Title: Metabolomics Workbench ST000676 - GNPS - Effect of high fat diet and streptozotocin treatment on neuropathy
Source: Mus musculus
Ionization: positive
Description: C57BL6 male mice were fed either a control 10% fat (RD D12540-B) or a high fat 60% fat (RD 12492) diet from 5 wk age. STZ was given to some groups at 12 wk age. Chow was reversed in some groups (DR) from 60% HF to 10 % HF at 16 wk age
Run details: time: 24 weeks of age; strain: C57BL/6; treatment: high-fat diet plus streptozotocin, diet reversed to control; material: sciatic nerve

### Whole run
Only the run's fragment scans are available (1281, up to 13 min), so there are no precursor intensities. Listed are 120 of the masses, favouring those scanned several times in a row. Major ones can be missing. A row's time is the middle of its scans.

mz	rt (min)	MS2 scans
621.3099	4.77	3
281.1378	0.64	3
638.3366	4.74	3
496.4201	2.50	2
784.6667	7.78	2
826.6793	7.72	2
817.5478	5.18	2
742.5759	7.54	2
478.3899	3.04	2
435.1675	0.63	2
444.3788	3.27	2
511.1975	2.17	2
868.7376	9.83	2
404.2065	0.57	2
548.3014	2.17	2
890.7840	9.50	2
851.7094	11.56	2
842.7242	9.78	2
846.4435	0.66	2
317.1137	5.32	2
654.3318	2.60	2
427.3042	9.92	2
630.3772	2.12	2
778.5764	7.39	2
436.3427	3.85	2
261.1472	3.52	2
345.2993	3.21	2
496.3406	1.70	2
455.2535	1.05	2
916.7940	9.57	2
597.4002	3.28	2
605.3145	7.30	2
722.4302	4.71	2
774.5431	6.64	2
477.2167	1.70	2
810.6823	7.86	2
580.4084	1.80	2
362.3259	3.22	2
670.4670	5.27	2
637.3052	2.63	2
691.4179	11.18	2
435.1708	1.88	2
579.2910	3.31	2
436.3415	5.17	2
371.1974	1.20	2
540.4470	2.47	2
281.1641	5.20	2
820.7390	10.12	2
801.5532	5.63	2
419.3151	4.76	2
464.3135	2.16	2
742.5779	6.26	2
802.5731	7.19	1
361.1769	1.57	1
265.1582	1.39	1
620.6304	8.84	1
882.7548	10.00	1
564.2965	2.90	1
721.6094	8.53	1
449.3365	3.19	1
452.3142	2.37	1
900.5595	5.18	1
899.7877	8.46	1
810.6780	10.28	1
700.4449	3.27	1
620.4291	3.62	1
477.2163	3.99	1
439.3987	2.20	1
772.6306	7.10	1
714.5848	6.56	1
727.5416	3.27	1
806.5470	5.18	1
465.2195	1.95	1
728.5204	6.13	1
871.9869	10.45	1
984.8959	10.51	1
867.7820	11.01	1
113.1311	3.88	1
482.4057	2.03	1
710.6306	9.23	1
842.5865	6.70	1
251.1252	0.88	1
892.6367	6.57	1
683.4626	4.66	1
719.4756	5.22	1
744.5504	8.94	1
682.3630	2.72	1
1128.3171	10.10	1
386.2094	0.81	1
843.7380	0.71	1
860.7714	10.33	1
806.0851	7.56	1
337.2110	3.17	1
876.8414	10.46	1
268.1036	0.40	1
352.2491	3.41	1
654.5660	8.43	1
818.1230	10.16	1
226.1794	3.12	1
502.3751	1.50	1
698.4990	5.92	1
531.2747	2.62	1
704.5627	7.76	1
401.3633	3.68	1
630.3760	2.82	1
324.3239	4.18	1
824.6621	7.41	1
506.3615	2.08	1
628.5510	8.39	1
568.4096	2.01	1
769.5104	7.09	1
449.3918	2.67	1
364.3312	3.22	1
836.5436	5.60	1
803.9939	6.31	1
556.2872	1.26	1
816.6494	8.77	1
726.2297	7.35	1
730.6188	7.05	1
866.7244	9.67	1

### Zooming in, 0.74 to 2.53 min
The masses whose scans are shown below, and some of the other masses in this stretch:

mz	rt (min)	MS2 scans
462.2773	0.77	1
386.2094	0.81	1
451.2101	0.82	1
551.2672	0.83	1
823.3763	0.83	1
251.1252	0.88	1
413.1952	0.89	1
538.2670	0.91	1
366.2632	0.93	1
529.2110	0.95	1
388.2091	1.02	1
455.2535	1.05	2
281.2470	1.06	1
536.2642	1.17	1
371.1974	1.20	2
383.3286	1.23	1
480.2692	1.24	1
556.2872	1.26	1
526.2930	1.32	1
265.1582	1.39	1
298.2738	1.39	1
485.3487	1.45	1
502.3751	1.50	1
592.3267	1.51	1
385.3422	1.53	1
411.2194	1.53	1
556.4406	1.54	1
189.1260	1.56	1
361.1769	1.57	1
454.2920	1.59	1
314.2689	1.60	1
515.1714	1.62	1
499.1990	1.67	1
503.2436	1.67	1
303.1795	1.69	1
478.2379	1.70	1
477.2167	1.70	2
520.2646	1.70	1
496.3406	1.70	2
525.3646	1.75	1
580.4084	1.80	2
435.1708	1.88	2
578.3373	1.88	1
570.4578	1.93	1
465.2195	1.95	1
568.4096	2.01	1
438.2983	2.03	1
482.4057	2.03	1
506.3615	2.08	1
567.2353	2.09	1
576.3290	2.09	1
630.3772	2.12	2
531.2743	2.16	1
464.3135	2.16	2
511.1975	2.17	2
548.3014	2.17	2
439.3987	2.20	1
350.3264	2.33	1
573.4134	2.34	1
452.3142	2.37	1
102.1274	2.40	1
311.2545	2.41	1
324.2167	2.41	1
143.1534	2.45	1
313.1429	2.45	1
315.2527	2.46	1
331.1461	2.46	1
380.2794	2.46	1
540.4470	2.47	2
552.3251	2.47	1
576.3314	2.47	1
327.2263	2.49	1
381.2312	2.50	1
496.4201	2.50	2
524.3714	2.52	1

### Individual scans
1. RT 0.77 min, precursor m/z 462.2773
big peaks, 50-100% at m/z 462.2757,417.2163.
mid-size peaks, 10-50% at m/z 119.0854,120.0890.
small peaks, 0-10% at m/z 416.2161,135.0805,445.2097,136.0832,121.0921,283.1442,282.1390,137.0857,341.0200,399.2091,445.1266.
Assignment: Precursor loses C2H7N to 417.2163. Fragments with one fitting formula: 135.0805 C9H11O+, 119.0854 C9H11+. No formula scored well. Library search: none.

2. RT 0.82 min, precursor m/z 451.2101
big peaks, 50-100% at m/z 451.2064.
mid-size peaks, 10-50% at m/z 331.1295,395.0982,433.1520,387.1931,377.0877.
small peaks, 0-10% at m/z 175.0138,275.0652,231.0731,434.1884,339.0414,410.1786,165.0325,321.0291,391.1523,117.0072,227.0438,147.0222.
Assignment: Best ion formula, uncertain: C25H32NaO6+. This ion alone may not settle the call.

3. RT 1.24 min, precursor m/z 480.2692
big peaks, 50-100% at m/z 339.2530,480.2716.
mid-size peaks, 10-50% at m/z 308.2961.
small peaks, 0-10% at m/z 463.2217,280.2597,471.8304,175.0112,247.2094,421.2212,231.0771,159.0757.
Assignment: Likely the lipid PE 17:1 (C22H42NO8P, [M+H]+). (p = 0.79).
Assigned peaks:
  308.2961 = C20H38NO+
  339.2530 = C20H35O4+
  480.2716 = C22H43NO8P+ precursor

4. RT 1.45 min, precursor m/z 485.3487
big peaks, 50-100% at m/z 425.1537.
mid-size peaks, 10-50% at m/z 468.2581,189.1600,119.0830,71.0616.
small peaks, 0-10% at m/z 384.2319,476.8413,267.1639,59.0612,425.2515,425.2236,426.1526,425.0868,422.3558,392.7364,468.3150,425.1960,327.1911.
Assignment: Best ion formula, uncertain: C27H49O7+. This ion alone may not settle the call.

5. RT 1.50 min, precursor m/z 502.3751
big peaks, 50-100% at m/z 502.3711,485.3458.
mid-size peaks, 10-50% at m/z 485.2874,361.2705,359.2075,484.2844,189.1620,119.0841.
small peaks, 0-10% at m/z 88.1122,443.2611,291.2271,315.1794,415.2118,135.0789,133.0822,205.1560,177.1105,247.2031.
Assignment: Tentatively CCCCCCCCCc1ccc(OCCOCCOCCOCCOCCOCCO)cc1 or a related isomer (C27H48O7, [M+NH4]+). (p = 0.51).
Structure candidates for C27H48O7 [M+NH4]+, most likely first:
  CCCCCCCCCc1ccc(OCCOCCOCCOCCOCCOCCO)cc1 (0.37)
  CCCCCCC(C)(C)c1ccc(OCCOCCOCCOCCOCCOCCO)cc1 (0.05)
  CCC(C)CCC(CC)c1ccc(OCCOCCOCCOCCOCCOCCO)cc1 (0.04)
  CCCCCC(C)(CC)c1ccc(OCCOCCOCCOCCOCCOCCO)cc1 (0.03)
  something else (0.51)
Assigned peaks:
  119.0841 = C9H11+
  189.1620 = C14H21+
  315.1794 = C16H27O6+
  359.2075 = C18H31O7+
  485.3458 = C27H49O7+ loss of NH3
  502.3711 = C27H52NO7+ precursor

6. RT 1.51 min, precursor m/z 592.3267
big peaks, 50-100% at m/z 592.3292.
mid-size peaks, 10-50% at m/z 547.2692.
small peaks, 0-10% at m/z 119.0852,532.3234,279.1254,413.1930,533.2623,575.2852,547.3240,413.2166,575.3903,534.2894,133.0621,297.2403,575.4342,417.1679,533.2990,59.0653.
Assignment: Precursor loses C2H7N to 547.2692. Fragments with one fitting formula: 119.0852 C9H11+. No formula scored well. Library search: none.

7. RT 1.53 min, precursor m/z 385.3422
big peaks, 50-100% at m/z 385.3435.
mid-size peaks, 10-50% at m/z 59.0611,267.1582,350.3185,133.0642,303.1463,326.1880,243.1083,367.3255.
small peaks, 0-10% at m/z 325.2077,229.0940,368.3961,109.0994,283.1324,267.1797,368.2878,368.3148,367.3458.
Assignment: Best ion formula, uncertain: C22H45N2O3+.

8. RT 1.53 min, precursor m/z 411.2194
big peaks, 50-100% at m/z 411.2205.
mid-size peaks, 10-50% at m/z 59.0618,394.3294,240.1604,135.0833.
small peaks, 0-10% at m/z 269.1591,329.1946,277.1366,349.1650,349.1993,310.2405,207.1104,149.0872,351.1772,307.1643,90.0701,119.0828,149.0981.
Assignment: No formula scored well. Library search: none.

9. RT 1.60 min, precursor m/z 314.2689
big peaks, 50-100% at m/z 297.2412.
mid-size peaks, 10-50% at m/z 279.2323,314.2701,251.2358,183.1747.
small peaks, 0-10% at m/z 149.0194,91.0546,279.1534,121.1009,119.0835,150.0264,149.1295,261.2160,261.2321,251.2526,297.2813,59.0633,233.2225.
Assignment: Ion C18H36NO3+, likely [M+NH4]+ of C18H32O3; structure open. (p = 0.86).
Assigned peaks:
  91.0546 = C7H7+
  121.1009 = C9H13+
  183.1747 = C12H23O+
  251.2358 = C17H31O+ loss of CH5NO2
  279.2323 = C18H31O2+ loss of H2O + NH3
  297.2412 = C18H33O3+ loss of NH3
  314.2701 = C18H36NO3+ precursor

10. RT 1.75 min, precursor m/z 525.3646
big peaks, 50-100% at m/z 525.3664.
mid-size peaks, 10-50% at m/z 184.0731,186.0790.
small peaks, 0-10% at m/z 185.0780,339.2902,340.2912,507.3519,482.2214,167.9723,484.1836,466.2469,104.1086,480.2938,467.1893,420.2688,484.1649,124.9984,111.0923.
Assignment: Precursor loses H2O to 507.3519. Fragments with one fitting formula: 111.0923 C6H11N2+. No formula scored well. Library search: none.

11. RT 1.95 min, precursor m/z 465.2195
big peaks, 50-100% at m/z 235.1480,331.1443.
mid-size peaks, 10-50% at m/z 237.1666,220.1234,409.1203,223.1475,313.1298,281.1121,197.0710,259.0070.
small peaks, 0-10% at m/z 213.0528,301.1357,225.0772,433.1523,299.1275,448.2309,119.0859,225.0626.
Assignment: Fragments with one fitting formula: 119.0859 C9H11+. No formula scored well. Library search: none.

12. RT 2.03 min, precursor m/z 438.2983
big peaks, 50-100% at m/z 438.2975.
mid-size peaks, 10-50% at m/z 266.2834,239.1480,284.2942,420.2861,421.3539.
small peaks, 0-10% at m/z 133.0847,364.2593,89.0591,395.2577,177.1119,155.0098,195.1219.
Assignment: Best ion formula, uncertain: C21H45NO6P+. (p = 0.53).
Assigned peaks:
  266.2834 = C18H36N+
  284.2942 = C18H38NO+
  364.2593 = C18H39NO4P+ loss of C3H6O2
  420.2861 = C21H43NO5P+ loss of H2O
  438.2975 = C21H45NO6P+ precursor

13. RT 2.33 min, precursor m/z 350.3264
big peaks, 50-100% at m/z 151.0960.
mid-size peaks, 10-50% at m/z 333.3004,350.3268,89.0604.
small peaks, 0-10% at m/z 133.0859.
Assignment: Tentatively 2-[2-(2-tridecoxyethoxy)ethoxy]ethanol, CCCCCCCCCCCCCOCCOCCOCCO or a related isomer (C19H40O4, [M+NH4]+). (p = 0.51). Likely class: Organooxygen compounds.
Assigned peaks:
  151.0960 = C6H15O4+
  333.3004 = C19H41O4+ loss of NH3
  350.3268 = C19H44NO4+ precursor

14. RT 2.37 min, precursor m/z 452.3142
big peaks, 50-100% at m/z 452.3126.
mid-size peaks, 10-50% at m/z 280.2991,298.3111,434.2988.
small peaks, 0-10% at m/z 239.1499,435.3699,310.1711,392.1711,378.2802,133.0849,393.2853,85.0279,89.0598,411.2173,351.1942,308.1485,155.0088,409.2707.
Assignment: Best ion formula, uncertain: C22H47NO6P+. This scan alone may not settle the call.

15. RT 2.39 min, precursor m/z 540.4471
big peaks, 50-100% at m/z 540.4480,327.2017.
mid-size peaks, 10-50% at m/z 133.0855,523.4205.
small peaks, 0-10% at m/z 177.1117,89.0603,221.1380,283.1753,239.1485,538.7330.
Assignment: Ion C28H62NO8+, likely [M+NH4]+ of C28H58O8; structure open. (p = 0.87).
Structure candidates for C28H58O8 [M+NH4]+, most likely first:
  CCCCCCCCCCCCCCOCCOCCOCCOCCOCCOCCOCCO (0.26)
  CCCCCCCCCCCCC(C)OCCOCCOCCOCCOCCOCCOCCO (in silico) (0.06)
  something else (0.68)
Assigned peaks:
  283.1753 = C12H27O7+
  327.2017 = C14H31O8+
  523.4205 = C28H59O8+ loss of NH3
  540.4480 = C28H62NO8+ precursor

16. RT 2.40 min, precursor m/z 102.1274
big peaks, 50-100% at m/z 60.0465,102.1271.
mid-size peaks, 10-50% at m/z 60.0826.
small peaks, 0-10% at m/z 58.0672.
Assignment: Best ion formula, uncertain: C6H16N+.

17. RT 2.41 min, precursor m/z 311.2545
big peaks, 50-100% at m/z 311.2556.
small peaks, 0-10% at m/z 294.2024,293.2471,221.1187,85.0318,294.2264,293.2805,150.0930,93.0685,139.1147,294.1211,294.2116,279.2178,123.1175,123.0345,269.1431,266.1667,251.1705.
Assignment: Ion formula C17H36NaO3+; adduct and structure open. This ion alone may not settle the call.

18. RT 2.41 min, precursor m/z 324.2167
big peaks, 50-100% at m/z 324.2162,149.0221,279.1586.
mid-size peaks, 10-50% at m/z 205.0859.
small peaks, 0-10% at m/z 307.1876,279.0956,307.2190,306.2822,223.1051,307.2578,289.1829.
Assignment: Best ion formula, uncertain: C18H30NO4+. This scan alone may not settle the call. (p = 0.83).
Structure candidates for C18H26O4 [M+NH4]+, most likely first:
  Dipentyl phthalate, CCCCCOC(=O)c1ccccc1C(=O)OCCCCC (0.11)
  something else (0.89)
Assigned peaks:
  149.0221 = C8H5O3+
  279.1586 = C16H23O4+ loss of C2H7N
  307.1876 = C18H27O4+ loss of NH3
  324.2162 = C18H30NO4+ precursor

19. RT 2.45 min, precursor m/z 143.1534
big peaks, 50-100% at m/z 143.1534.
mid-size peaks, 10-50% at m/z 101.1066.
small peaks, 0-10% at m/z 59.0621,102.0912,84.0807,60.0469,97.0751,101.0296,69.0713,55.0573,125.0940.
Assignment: Ion C8H19N2+, likely [M+H]+ of C8H18N2; structure open.

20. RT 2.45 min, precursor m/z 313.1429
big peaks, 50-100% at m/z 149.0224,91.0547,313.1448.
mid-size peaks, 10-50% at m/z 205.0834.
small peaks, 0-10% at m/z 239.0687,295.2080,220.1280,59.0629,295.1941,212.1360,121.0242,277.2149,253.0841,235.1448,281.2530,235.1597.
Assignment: [M+H]+ of C19H20O4; probably Benzyl butyl phthalate, CCCCOC(=O)c1ccccc1C(=O)OCc1ccccc1 or a near isomer. This scan alone may not settle the call. (p = 0.79).
Assigned peaks:
  91.0547 = C7H7+
  149.0224 = C8H5O3+
  239.0687 = C15H11O3+ loss of C4H10O
  313.1448 = C19H21O4+ precursor

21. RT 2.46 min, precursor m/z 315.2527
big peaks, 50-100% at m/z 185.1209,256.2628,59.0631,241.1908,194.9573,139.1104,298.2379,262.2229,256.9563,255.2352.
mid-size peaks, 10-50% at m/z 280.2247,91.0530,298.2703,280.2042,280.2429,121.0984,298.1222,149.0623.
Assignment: Best ion formula, uncertain: C18H35O4+.

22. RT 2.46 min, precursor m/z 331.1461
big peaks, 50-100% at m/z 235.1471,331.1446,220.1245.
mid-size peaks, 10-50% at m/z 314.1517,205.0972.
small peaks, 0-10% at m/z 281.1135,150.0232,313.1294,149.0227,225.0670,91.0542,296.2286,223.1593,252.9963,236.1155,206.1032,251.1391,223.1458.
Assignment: Fragments with one fitting formula: 91.0542 C7H7+. Tentative formulas, best first: C18H20FN2O3+, score 0.24. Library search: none.

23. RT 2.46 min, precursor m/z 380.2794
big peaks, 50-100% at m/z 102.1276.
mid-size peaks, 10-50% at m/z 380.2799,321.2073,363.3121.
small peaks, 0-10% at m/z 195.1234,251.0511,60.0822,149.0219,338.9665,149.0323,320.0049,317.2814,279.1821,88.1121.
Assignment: Tentative formulas, best first: C22H38NO4+, score 0.76. If C22H38NO4+: fragments: 321.2073 C19H29O4+, 102.1276 C6H16N+. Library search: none.

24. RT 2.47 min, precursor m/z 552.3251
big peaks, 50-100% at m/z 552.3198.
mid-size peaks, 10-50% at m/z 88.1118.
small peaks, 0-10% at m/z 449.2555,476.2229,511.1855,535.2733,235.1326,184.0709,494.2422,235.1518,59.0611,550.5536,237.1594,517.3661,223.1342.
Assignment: Fragments with one fitting formula: 88.1118 C5H14N+, 59.0611 C2H7N2+. No formula scored well. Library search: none.

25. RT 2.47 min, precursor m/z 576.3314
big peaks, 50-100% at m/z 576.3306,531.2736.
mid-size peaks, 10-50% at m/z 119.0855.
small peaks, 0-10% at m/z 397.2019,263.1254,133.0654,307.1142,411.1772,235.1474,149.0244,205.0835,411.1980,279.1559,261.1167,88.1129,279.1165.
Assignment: Precursor loses C2H7N to 531.2736. Fragments with one fitting formula: 119.0855 C9H11+. No formula scored well. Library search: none.

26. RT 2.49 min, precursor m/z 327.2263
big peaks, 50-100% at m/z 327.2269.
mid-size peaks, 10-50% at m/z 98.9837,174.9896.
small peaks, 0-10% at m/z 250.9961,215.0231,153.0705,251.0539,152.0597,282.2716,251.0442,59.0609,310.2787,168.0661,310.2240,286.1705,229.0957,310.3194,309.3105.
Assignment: Fragments with one fitting formula: 59.0609 C2H7N2+. No formula scored well. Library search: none.

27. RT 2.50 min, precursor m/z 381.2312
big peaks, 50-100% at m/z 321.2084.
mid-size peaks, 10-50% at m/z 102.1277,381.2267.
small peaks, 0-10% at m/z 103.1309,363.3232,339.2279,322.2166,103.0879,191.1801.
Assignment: Precursor loses C2H4O2 to 321.2084. Fragments with one fitting formula: 102.1277 C6H16N+. No formula scored well. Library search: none.

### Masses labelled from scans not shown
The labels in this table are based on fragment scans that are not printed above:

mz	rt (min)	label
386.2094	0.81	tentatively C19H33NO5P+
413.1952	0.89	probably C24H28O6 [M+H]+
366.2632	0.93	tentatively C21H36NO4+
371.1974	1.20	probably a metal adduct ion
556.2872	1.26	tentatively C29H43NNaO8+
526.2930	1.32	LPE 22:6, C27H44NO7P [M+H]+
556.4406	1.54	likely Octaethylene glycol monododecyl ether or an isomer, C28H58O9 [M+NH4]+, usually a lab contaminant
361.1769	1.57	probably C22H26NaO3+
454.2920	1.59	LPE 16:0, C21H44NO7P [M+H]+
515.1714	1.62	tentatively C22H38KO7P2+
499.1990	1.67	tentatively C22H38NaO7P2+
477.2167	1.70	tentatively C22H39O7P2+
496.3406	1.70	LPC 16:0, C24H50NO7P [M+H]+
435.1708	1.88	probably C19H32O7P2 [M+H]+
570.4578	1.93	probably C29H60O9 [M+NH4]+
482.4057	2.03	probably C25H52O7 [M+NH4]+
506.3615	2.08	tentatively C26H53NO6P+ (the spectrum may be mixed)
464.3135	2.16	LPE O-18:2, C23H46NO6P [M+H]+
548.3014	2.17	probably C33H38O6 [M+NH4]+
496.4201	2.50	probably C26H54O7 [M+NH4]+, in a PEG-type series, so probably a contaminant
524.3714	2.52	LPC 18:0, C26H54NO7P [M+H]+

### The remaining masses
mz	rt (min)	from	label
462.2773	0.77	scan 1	unlabelled
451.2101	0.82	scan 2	tentatively C25H32NaO6+
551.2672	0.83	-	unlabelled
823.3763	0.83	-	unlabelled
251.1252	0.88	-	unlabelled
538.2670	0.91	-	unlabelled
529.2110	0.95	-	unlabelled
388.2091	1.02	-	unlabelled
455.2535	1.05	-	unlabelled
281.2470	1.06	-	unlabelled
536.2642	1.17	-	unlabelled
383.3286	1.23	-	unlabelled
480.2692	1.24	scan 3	likely PE 17:1, C22H42NO8P [M+H]+
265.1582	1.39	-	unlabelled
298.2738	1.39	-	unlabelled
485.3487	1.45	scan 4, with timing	probably [M+H]+ of the molecule that gives 502.3751 (tentatively CCCCCCCCCc1ccc(OCCOCCOCCOCCOCCOCCO)cc1 or an isomer), usually a lab contaminant
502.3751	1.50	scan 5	tentatively CCCCCCCCCc1ccc(OCCOCCOCCOCCOCCOCCO)cc1 or an isomer, C27H48O7 [M+NH4]+, usually a lab contaminant
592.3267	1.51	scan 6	unlabelled
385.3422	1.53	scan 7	tentatively C22H45N2O3+
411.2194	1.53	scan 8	unlabelled
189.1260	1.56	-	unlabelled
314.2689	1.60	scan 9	probably C18H32O3 [M+NH4]+
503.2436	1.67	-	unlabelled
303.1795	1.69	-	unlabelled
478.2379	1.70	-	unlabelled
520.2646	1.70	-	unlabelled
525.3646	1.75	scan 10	unlabelled
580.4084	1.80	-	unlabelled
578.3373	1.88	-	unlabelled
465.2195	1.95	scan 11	unlabelled
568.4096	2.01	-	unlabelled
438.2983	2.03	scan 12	tentatively C21H45NO6P+
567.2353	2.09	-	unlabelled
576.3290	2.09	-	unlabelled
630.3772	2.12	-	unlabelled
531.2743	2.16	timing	probably [M+H]+ of the molecule that gives 548.3014 (C33H38O6)
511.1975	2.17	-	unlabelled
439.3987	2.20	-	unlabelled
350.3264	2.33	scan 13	tentatively 2-[2-(2-tridecoxyethoxy)ethoxy]ethanol or an isomer, C19H40O4 [M+NH4]+, usually a lab contaminant
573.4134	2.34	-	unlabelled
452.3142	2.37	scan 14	tentatively C22H47NO6P+
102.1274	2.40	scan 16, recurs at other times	tentatively C6H16N+ (perhaps background, or a peak's tail)
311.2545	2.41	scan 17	probably C17H36NaO3+
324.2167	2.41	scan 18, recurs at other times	tentatively C18H30NO4+ (perhaps background, or a peak's tail)
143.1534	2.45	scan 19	probably C8H18N2 [M+H]+
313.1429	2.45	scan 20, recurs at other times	likely Benzyl butyl phthalate or an isomer, C19H20O4 [M+H]+, usually a lab contaminant (perhaps background, or a peak's tail)
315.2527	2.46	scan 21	tentatively C18H35O4+
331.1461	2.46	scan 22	unlabelled
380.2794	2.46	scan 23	unlabelled
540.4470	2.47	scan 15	probably C28H58O8 [M+NH4]+, in a PEG-type series, so probably a contaminant
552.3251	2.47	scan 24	unlabelled
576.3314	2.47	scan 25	unlabelled
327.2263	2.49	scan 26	unlabelled
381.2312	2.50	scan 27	unlabelled

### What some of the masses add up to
- At 1.50 min, 2 masses probably come from one molecule, tentatively CCCCCCCCCc1ccc(OCCOCCOCCOCCOCCOCCO)cc1 or an isomer (C27H48O7), usually a lab contaminant: 502.3751 [M+NH4]+ and 485.3487 [M+H]+.
- At 2.17 min, 2 masses probably come from one molecule, C33H38O6: 548.3014 [M+NH4]+ and 531.2743 [M+H]+.